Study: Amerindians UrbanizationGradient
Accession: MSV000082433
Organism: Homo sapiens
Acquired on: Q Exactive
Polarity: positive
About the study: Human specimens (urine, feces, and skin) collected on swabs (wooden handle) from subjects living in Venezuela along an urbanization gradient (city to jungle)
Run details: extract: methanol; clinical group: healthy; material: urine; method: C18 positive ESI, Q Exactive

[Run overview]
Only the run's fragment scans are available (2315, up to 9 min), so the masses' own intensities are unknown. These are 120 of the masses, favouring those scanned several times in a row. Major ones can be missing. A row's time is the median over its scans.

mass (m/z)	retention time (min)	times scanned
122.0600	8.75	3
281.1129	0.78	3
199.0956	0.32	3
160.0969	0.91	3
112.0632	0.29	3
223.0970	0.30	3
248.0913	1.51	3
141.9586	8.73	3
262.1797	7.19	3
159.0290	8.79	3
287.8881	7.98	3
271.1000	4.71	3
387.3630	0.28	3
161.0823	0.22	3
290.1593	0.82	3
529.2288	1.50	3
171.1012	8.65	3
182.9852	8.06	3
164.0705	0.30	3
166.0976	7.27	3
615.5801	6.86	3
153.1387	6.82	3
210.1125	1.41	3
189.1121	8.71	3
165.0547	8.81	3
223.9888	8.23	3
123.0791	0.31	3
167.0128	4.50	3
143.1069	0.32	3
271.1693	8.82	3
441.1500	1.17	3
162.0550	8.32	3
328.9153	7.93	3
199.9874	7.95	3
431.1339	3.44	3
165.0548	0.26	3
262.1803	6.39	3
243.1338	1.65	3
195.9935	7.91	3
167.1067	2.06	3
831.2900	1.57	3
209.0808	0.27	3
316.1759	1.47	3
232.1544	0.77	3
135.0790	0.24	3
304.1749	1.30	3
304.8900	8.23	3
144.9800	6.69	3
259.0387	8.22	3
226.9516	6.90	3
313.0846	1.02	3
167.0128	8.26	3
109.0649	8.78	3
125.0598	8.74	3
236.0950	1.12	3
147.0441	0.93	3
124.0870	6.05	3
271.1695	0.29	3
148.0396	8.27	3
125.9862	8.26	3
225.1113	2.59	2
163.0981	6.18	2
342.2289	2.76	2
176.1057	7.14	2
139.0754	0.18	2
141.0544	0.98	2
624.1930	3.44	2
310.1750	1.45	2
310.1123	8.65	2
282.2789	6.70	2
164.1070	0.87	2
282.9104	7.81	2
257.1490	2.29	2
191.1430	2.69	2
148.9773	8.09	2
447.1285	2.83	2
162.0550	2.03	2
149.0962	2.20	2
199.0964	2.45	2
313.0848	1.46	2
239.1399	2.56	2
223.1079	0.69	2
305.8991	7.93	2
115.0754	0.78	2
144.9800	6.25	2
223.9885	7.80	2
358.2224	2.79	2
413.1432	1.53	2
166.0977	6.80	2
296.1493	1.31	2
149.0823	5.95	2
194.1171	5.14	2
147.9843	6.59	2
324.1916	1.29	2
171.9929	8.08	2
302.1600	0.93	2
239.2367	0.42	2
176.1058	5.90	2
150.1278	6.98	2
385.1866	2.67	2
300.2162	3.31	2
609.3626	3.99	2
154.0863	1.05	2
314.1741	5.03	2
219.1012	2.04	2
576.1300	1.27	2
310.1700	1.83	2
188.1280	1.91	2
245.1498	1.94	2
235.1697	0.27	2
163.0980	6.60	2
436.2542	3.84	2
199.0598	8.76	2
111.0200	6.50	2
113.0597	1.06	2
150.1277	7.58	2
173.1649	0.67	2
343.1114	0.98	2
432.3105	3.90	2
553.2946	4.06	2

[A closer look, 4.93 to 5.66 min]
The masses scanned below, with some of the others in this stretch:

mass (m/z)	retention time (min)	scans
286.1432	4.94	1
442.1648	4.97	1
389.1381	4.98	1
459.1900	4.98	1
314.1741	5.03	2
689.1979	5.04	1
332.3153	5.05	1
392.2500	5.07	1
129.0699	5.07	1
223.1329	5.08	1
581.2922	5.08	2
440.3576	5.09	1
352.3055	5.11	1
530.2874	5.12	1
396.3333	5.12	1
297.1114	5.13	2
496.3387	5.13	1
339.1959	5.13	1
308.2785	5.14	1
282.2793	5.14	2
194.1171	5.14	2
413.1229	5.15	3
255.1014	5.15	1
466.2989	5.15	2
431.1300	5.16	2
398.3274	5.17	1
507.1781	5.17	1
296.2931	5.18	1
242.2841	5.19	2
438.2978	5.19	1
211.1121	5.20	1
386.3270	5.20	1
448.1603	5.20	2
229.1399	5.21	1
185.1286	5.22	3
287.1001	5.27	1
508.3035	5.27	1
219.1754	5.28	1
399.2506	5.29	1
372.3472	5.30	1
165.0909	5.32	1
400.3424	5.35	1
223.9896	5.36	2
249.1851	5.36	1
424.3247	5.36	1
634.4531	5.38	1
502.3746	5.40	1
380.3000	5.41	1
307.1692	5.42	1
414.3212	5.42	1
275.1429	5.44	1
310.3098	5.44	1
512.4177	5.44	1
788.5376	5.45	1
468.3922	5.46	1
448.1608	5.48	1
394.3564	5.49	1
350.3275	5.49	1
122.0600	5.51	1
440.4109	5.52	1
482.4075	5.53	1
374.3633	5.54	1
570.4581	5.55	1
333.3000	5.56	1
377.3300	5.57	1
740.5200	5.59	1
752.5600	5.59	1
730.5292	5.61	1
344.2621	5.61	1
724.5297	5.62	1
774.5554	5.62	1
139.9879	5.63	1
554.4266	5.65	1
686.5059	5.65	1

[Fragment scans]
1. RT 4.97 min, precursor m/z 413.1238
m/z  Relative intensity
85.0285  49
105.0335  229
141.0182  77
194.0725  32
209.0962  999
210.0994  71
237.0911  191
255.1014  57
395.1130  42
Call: Tentatively Ketoprofen glucuronide, CC(C(=O)OC1OC(C(=O)O)C(O)C(O)C1O)c1cccc(C(=O)c2ccccc2)c1 or a related isomer (C22H22O9, [M+H-H2O]+). Likely class: Benzene and substituted derivatives.
Peaks: 85.0285 C4H5O2+; 105.0335 C7H5O+; 141.0182 C6H5O4+; 209.0962 C15H13O+; 237.0911 C16H13O2+; 255.1014 C16H15O3+; 395.1130 C22H19O7+ loss of H2O

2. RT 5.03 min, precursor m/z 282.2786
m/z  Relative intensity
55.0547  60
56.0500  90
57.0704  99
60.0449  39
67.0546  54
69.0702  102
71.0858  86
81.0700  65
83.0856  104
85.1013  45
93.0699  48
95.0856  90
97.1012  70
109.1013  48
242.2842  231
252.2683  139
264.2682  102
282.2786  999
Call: Composition C18H36NO+; not identified further.
Peaks: 55.0547 C4H7+; 56.0500 C3H6N+; 57.0704 C4H9+; 60.0449 C2H6NO+; 67.0546 C5H7+; 69.0702 C5H9+; 71.0858 C5H11+; 81.0700 C6H9+; 83.0856 C6H11+; 85.1013 C6H13+; 93.0699 C7H9+; 95.0856 C7H11+; 97.1012 C7H13+; 109.1013 C8H13+; 252.2683 C17H34N+ loss of CH2O; 264.2682 C18H34N+ loss of H2O; 282.2786 precursor

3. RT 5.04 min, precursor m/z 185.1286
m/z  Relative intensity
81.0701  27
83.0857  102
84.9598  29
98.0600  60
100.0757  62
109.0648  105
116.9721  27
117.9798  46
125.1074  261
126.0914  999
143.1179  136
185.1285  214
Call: Ion C9H17N2O2+, likely [M+H]+ of C9H16N2O2; structure open.
Chance of each structure for C9H16N2O2 [M+H]+: N-[3-(2-oxopyrrolidin-1-yl)propyl]acetamide, CC(=O)NCCCN1CCCC1=O: 0.51; other: 0.49
Peaks: 83.0857 C6H11+; 98.0600 C5H8NO+ loss of C4H9NO; 100.0757 C5H10NO+ loss of C4H7NO; 109.0648 C7H9O+ loss of C2H8N2O; 125.1074 C7H13N2+ loss of C2H4O2; 126.0914 C7H12NO+ loss of C2H5NO; 143.1179 C7H15N2O+ loss of C2H2O; 185.1285 precursor

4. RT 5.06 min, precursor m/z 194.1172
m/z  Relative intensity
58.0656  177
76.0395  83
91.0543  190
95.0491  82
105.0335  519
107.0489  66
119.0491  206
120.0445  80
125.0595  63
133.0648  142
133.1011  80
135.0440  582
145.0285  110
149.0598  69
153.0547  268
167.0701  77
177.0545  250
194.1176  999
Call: Best ion formula, uncertain: C11H16NO2+.
Peaks: 58.0656 C3H8N+; 76.0395 C2H6NO2+; 91.0543 C7H7+; 95.0491 C6H7O+ loss of C5H9NO; 105.0335 C7H5O+ loss of C4H11NO; 107.0489 C7H7O+ loss of C4H9NO; 119.0491 C8H7O+ loss of C3H9NO; 120.0445 C7H6NO+ loss of C4H10O; 125.0595 C7H9O2+ loss of C4H7N; 133.0648 C9H9O+ loss of C2H7NO; 133.1011 C10H13+ loss of CH3NO2; 135.0440 C8H7O2+ loss of C3H9N; 149.0598 C9H9O2+ loss of C2H7N; 194.1176 precursor

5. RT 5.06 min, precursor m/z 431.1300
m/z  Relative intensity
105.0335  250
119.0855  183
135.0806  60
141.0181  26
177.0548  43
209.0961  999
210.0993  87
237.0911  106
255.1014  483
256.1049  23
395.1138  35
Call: Candidate ion formulas, none certain: C17H23N2O11+, score 0.68. Top candidate: [M+H]+ of C17H22N2O11. Under C17H23N2O11+: assigned product ions: 255.1014 C16H15O3+, 237.0911 C16H13O2+, 209.0961 C15H13O+, 177.0548 C10H9O3+, 135.0806 C9H11O+, 119.0855 C9H11+, 105.0335 C7H5O+.

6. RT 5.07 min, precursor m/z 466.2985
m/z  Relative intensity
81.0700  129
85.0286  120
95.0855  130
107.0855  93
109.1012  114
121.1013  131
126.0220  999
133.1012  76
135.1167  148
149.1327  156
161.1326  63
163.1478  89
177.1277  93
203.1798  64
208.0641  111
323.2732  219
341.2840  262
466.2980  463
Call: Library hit: Taurolithocholic acid; C26H45NO5S; [M+H-H2O]+; CC(CCC(=O)NCCS(=O)(=O)O)C1CCC2C3CCC4CC(O)CCC4(C)C3CCC12C. Isomers are not excluded.
Peaks: 81.0700 C6H9+; 95.0855 C7H11+; 107.0855 C8H11+; 109.1012 C8H13+; 121.1013 C9H13+; 126.0220 C2H8NO3S+; 133.1012 C10H13+; 135.1167 C10H15+; 149.1327 C11H17+; 161.1326 C12H17+; 163.1478 C12H19+; 177.1277 C12H17O+; 203.1798 C15H23+; 208.0641 C7H14NO4S+; 323.2732 C24H35+; 341.2840 C24H37O+; 466.2980 precursor

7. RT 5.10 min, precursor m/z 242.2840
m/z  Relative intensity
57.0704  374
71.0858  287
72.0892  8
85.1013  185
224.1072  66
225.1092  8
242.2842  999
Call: Composition C16H36N+; not identified further. Likely class: Organonitrogen compounds.
Peaks: 57.0704 C4H9+; 71.0858 C5H11+; 85.1013 C6H13+; 242.2842 precursor

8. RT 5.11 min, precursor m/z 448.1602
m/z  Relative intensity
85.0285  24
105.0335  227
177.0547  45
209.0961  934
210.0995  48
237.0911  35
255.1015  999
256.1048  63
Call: [M+NH4]+ of C22H22O9; probably Ketoprofen glucuronide, CC(C(=O)OC1OC(C(=O)O)C(O)C(O)C1O)c1cccc(C(=O)c2ccccc2)c1 or a near isomer. Likely class: Benzene and substituted derivatives.
Peaks: 105.0335 C7H5O+; 177.0547 C10H9O3+; 209.0961 C15H13O+; 255.1015 C16H15O3+

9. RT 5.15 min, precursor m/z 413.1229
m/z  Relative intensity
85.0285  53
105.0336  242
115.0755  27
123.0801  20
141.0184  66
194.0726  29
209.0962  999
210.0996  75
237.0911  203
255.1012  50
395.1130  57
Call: Tentatively Ketoprofen glucuronide, CC(C(=O)OC1OC(C(=O)O)C(O)C(O)C1O)c1cccc(C(=O)c2ccccc2)c1 or a related isomer (C22H22O9, [M+H-H2O]+). Likely class: Benzene and substituted derivatives.
Peaks: 85.0285 C4H5O2+; 105.0336 C7H5O+; 141.0184 C6H5O4+; 209.0962 C15H13O+; 237.0911 C16H13O2+; 255.1012 C16H15O3+; 395.1130 C22H19O7+ loss of H2O

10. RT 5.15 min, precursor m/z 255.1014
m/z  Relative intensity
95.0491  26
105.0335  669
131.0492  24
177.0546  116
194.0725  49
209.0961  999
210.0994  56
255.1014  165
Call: Ketoprofen, C16H14O3, [M+H]+, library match (level 2). SMILES CC(C(=O)O)c1cccc(C(=O)c2ccccc2)c1.
Peaks: 105.0335 C7H5O+ benzoyl; 131.0492 C9H7O+; 177.0546 C10H9O3+ loss of C6H6; 209.0961 C15H13O+ loss of CH2O2; 255.1014 precursor

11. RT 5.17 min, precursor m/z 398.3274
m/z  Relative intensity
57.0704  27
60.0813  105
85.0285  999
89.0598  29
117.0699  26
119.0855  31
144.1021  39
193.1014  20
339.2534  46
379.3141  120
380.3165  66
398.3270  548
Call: Level 3: CAR 16:1 | C23H43NO4 | [M+H]+.
Peaks: 60.0813 C3H10N+; 85.0285 C4H5O2+; 339.2534 C20H35O4+ loss of C3H9N; 380.3165 C23H42NO3+ loss of H2O; 398.3270 precursor

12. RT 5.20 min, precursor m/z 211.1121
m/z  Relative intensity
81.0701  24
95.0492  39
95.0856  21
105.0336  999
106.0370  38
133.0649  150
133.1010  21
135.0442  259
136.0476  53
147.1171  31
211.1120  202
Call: Ion C15H15O+, likely [M+H]+ of C15H14O; structure open. Likely class: Benzene and substituted derivatives.
Peaks: 105.0336 C7H5O+; 133.0649 C9H9O+ loss of C6H6; 211.1120 precursor

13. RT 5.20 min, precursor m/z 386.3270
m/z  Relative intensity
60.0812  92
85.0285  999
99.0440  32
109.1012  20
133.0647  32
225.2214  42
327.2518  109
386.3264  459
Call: acylcarnitine; CAR 15:0; C22H43NO4; [M+H]+.
Peaks: 60.0812 C3H10N+; 85.0285 C4H5O2+; 225.2214 C15H29O+; 327.2518 C19H35O4+ loss of C3H9N; 386.3264 precursor

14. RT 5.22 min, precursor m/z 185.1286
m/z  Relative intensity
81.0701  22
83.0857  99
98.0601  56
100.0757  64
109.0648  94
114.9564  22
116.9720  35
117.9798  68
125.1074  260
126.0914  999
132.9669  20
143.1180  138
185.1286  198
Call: Best ion formula, uncertain: C9H17N2O2+.
Peaks: 83.0857 C6H11+; 98.0601 C5H8NO+ loss of C4H9NO; 100.0757 C5H10NO+ loss of C4H7NO; 109.0648 C7H9O+ loss of C2H8N2O; 125.1074 C7H13N2+ loss of C2H4O2; 126.0914 C7H12NO+ loss of C2H5NO; 143.1180 C7H15N2O+ loss of C2H2O; 185.1286 precursor

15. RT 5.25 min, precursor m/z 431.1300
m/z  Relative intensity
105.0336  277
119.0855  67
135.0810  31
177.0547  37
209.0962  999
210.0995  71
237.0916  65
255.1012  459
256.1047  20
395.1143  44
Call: Candidate ion formulas, none certain: C17H23N2O11+, score 0.44. By mass alone: 119.0855 C9H11+.

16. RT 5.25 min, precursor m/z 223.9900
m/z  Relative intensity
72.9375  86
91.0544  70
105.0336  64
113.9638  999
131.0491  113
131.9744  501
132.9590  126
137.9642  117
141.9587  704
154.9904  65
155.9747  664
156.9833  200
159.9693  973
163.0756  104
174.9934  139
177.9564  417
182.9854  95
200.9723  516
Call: Reads as inorganic or metal-containing ion.

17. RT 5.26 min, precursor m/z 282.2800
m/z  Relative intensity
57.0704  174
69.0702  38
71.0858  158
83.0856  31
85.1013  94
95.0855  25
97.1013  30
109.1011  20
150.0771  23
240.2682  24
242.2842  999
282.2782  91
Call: Best ion formula, uncertain: C18H36NO+.
Chance of each structure for C18H37NO2 [M+H-H2O]+: N-[(2S,3R)-3-hydroxyhexadecan-2-yl]acetamide, CCCCCCCCCCCCCC(O)C(C)NC(C)=O: 0.08; N-(16-hydroxyhexadecyl)acetamide, CC(=O)NCCCCCCCCCCCCCCCCO: 0.05; N-(1-hydroxyhexadecan-2-yl)acetamide, CCCCCCCCCCCCCCC(CO)NC(C)=O: 0.03; other: 0.84
Peaks: 57.0704 C4H9+; 71.0858 C5H11+; 85.1013 C6H13+; 282.2782 precursor

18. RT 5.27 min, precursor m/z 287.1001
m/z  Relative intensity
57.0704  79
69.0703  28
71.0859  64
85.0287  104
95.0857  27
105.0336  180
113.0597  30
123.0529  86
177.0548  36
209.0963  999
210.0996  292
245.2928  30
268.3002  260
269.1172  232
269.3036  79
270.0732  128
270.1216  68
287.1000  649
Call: Composition C13H16N2NaO4+; not identified further. This scan alone may not settle the call.

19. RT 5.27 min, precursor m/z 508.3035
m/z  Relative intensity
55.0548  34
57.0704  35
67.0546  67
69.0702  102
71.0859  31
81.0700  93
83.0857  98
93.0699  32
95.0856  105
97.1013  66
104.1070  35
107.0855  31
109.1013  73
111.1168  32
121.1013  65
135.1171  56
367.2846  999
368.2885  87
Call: Composition C24H47NO8P+; not identified further. Likely class: Glycerophospholipids.
Peaks: 67.0546 C5H7+; 69.0702 C5H9+; 81.0700 C6H9+; 83.0857 C6H11+; 95.0856 C7H11+; 97.1013 C7H13+; 109.1013 C8H13+; 121.1013 C9H13+; 135.1171 C10H15+; 367.2846 C22H39O4+

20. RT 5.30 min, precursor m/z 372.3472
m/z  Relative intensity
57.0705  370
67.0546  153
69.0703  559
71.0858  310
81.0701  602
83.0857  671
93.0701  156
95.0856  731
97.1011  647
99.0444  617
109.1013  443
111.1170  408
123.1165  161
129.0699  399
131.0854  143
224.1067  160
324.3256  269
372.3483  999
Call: Composition C22H46NO3+; not identified further.
Peaks: 57.0705 C4H9+; 67.0546 C5H7+; 69.0703 C5H9+; 71.0858 C5H11+; 81.0701 C6H9+; 83.0857 C6H11+; 93.0701 C7H9+; 95.0856 C7H11+; 97.1011 C7H13+; 99.0444 C5H7O2+; 109.1013 C8H13+; 111.1170 C8H15+; 123.1165 C9H15+; 131.0854 C10H11+; 324.3256 C21H42NO+ loss of CH4O2; 372.3483 precursor

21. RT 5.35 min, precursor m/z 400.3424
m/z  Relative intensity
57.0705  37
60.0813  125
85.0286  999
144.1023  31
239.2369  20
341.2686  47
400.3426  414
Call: Composition C23H46NO4+; not identified further. Likely class: Fatty Acyls.
Peaks: 60.0813 C3H10N+; 85.0286 C4H5O2+; 341.2686 C20H37O4+ loss of C3H9N; 400.3426 precursor

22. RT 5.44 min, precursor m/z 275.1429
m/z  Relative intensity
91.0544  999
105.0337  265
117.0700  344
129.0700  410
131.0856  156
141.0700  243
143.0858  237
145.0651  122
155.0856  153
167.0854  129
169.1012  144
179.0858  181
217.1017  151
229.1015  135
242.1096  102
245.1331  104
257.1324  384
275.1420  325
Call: Composition C20H19O+; not identified further.
Peaks: 91.0544 C7H7+; 105.0337 C7H5O+; 117.0700 C9H9+; 129.0700 C10H9+; 131.0856 C10H11+; 141.0700 C11H9+; 143.0858 C11H11+; 145.0651 C10H9O+; 155.0856 C12H11+; 167.0854 C13H11+; 169.1012 C13H13+; 179.0858 C14H11+ loss of C6H8O; 217.1017 C17H13+ loss of C3H6O; 229.1015 C18H13+ loss of C2H6O; 242.1096 C19H14+•; 245.1331 C19H17+ loss of CH2O; 257.1324 C20H17+ loss of H2O; 275.1420 precursor

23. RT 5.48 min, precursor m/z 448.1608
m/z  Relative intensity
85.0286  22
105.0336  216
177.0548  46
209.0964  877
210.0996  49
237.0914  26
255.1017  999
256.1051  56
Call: [M+NH4]+ of C22H22O9; probably Ketoprofen glucuronide, CC(C(=O)OC1OC(C(=O)O)C(O)C(O)C1O)c1cccc(C(=O)c2ccccc2)c1 or a near isomer. Likely class: Benzene and substituted derivatives.
Peaks: 105.0336 C7H5O+; 177.0548 C10H9O3+; 209.0964 C15H13O+; 255.1017 C16H15O3+

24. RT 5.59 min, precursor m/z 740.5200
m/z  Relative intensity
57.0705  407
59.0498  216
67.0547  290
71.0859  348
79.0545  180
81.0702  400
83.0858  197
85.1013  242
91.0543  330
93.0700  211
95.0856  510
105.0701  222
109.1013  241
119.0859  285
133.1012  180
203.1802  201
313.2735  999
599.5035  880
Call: PE 36:4, C41H74NO8P, [M+H]+; phosphatidylethanolamine by its class-specific fragments. Only the total of carbons and double bonds is known.
Peaks: 57.0705 C4H9+; 59.0498 C3H7O+; 67.0547 C5H7+; 71.0859 C5H11+; 79.0545 C6H7+; 81.0702 C6H9+; 83.0858 C6H11+; 85.1013 C6H13+; 91.0543 C7H7+; 93.0700 C7H9+; 95.0856 C7H11+; 105.0701 C8H9+; 109.1013 C8H13+; 119.0859 C9H11+; 133.1012 C10H13+; 203.1802 C15H23+; 313.2735 C19H37O3+; 599.5035 C39H67O4+

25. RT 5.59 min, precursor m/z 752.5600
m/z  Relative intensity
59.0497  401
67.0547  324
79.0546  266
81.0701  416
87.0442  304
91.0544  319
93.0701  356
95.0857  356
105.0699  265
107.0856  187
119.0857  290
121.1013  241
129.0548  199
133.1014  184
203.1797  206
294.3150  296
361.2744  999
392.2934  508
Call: Composition C43H79NO7P+; not identified further. Likely class: Glycerophospholipids.
Peaks: 59.0497 C3H7O+; 67.0547 C5H7+; 79.0546 C6H7+; 81.0701 C6H9+; 87.0442 C4H7O2+; 91.0544 C7H7+; 93.0701 C7H9+; 95.0857 C7H11+; 105.0699 C8H9+; 107.0856 C8H11+; 119.0857 C9H11+; 121.1013 C9H13+; 129.0548 C6H9O3+; 133.1014 C10H13+; 203.1797 C15H23+; 294.3150 C20H40N+; 361.2744 C23H37O3+

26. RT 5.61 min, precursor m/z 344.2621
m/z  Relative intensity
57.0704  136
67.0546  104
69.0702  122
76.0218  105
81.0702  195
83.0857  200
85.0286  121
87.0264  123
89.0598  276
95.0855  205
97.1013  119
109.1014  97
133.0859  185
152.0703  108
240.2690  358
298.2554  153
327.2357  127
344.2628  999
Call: Ion C19H38NO2S+, likely [M+H]+ of C19H37NO2S; structure open. Likely class: Carboxylic acids and derivatives.
Chance of each structure for C19H37NO2S [M+H]+: CCCCCCCCCCCCCCCC1NC(C(=O)O)CS1 (in silico): 0.21; other: 0.79
Peaks: 57.0704 C4H9+; 67.0546 C5H7+; 69.0702 C5H9+; 76.0218 C2H6NS+; 81.0702 C6H9+; 83.0857 C6H11+; 85.0286 C4H5O2+; 87.0264 C4H7S+; 95.0855 C7H11+; 97.1013 C7H13+; 109.1014 C8H13+; 240.2690 C16H34N+; 298.2554 C18H36NS+ loss of CH2O2; 327.2357 C19H35O2S+ loss of NH3; 344.2628 precursor

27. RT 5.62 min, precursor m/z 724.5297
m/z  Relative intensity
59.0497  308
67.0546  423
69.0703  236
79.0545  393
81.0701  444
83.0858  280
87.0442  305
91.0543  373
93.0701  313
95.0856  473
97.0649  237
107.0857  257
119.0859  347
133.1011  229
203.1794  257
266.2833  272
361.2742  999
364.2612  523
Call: Probably PE O-36:5, C41H74NO7P, as [M+H]+. This scan alone may not settle the call.
Peaks: 59.0497 C3H7O+; 67.0546 C5H7+; 69.0703 C5H9+; 79.0545 C6H7+; 81.0701 C6H9+; 83.0858 C6H11+; 87.0442 C4H7O2+; 91.0543 C7H7+; 93.0701 C7H9+; 95.0856 C7H11+; 97.0649 C6H9O+; 107.0857 C8H11+; 119.0859 C9H11+; 133.1011 C10H13+; 203.1794 C15H23+; 266.2833 C18H36N+; 361.2742 C23H37O3+; 364.2612 C18H39NO4P+

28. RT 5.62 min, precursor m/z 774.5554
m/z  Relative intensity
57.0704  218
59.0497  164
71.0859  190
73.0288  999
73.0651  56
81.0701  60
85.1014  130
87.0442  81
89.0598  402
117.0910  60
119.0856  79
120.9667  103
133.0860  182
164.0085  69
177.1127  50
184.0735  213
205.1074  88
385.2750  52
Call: Best ion formula, uncertain: C38H80NO14+.
Chance of each structure for C38H76O14 [M+NH4]+: CCCCCCCCCCCCCOCCOCCOCCOCCOCCOCCOCCOCCOCCOCCOCCOCCOC=O (in silico): 0.08; CCCCCCCCCCCCCOCCOCCOCCOCCOCCOCCOCCOCCOCCOCCOCCOCCC(=O)O: 0.04; other: 0.88
Peaks: 57.0704 C4H9+; 59.0497 C3H7O+; 71.0859 C5H11+; 73.0288 C3H5O2+; 73.0651 C4H9O+; 81.0701 C6H9+; 85.1014 C6H13+; 87.0442 C4H7O2+; 89.0598 C4H9O2+; 117.0910 C6H13O2+; 119.0856 C9H11+; 133.0860 C6H13O3+; 177.1127 C8H17O4+; 205.1074 C9H17O5+; 385.2750 C25H37O3+

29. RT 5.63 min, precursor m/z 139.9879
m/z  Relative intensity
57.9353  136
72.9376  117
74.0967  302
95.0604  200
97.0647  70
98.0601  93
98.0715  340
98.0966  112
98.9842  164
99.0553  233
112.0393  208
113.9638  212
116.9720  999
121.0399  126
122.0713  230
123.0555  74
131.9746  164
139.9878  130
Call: Reads as inorganic or metal-containing ion. This scan alone may not settle the call.

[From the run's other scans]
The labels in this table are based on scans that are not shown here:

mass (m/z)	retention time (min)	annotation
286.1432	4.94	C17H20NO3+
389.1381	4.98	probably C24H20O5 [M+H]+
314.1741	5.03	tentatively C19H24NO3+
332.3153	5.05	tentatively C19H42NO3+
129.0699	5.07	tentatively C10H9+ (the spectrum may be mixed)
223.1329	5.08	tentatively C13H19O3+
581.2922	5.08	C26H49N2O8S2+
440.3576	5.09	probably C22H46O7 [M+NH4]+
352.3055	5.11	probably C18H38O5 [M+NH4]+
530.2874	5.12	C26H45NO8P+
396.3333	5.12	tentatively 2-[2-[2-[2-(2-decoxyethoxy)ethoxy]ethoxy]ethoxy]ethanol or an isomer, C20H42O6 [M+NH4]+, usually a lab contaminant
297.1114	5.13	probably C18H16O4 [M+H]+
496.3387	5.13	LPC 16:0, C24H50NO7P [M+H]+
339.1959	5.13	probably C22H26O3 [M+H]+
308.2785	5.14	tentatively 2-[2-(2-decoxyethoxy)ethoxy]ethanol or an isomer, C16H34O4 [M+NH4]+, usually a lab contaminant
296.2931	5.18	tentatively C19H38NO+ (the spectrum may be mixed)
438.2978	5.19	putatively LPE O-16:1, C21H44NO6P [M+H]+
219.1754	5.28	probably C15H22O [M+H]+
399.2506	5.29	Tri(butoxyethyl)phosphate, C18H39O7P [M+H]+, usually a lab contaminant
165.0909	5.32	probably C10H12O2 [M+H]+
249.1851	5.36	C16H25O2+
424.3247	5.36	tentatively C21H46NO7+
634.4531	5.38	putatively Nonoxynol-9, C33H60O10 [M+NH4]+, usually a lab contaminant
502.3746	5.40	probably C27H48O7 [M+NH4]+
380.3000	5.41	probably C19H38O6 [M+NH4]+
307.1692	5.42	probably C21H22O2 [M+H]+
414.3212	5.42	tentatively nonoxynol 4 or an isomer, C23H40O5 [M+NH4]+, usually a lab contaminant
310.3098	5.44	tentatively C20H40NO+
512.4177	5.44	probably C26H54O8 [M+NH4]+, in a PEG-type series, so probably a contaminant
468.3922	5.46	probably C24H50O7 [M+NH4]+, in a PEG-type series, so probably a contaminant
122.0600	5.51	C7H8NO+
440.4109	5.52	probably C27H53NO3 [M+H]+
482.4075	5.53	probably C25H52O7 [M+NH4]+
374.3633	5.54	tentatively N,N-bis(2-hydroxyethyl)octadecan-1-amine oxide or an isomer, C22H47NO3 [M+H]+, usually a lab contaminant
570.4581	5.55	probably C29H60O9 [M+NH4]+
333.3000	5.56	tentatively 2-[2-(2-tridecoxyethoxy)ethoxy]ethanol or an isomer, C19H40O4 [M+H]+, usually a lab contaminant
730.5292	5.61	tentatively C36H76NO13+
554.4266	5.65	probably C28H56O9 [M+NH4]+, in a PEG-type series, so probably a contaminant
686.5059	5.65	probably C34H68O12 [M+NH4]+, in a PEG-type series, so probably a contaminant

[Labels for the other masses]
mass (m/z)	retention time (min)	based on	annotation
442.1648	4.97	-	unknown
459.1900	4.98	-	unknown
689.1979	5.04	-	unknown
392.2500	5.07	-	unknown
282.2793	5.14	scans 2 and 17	C18H36NO+
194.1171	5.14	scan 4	tentatively C11H16NO2+
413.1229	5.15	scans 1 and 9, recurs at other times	tentatively Ketoprofen glucuronide or an isomer, C22H22O9 [M+H-H2O]+ (perhaps background, or a peak's tail)
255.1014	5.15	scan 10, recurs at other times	putatively Ketoprofen, C16H14O3 [M+H]+ (perhaps background, or a peak's tail)
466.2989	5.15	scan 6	putatively Taurolithocholic acid, C26H45NO5S [M+H-H2O]+
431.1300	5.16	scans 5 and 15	unknown
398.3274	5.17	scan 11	CAR 16:1, C23H43NO4 [M+H]+
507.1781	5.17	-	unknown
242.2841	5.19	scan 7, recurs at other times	C16H36N+ (perhaps background, or a peak's tail)
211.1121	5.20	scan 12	probably C15H14O [M+H]+
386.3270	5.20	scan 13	CAR 15:0, C22H43NO4 [M+H]+
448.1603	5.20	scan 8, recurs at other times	likely Ketoprofen glucuronide or an isomer, C22H22O9 [M+NH4]+ (perhaps background, or a peak's tail)
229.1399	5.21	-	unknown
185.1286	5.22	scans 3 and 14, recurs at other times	probably C9H16N2O2 [M+H]+ (perhaps background, or a peak's tail)
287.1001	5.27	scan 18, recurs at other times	probably C13H16N2NaO4+ (perhaps background, or a peak's tail)
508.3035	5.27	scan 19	C24H47NO8P+
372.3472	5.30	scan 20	C22H46NO3+
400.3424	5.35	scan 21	C23H46NO4+
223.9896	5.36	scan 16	probably an inorganic or metal-containing ion
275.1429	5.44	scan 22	C20H19O+
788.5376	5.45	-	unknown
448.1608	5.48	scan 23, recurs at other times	likely Ketoprofen glucuronide or an isomer, C22H22O9 [M+NH4]+ (perhaps background, or a peak's tail)
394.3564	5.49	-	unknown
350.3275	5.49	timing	probably [M+NH4]+ of the molecule that gives 333.3000 (tentatively 2-[2-(2-tridecoxyethoxy)ethoxy]ethanol or an isomer), usually a lab contaminant
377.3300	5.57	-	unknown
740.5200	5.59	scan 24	PE 36:4, C41H74NO8P [M+H]+
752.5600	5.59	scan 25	C43H79NO7P+
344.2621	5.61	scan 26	probably C19H37NO2S [M+H]+
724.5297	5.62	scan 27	likely PE O-36:5, C41H74NO7P [M+H]+
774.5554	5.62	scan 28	tentatively C38H80NO14+
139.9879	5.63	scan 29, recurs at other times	probably an inorganic or metal-containing ion (perhaps background, or a peak's tail)

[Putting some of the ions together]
- At 5.56 min, 2 masses probably come from one molecule, tentatively 2-[2-(2-tridecoxyethoxy)ethoxy]ethanol or an isomer (C19H40O4), usually a lab contaminant: 333.3000 [M+H]+ and 350.3275 [M+NH4]+.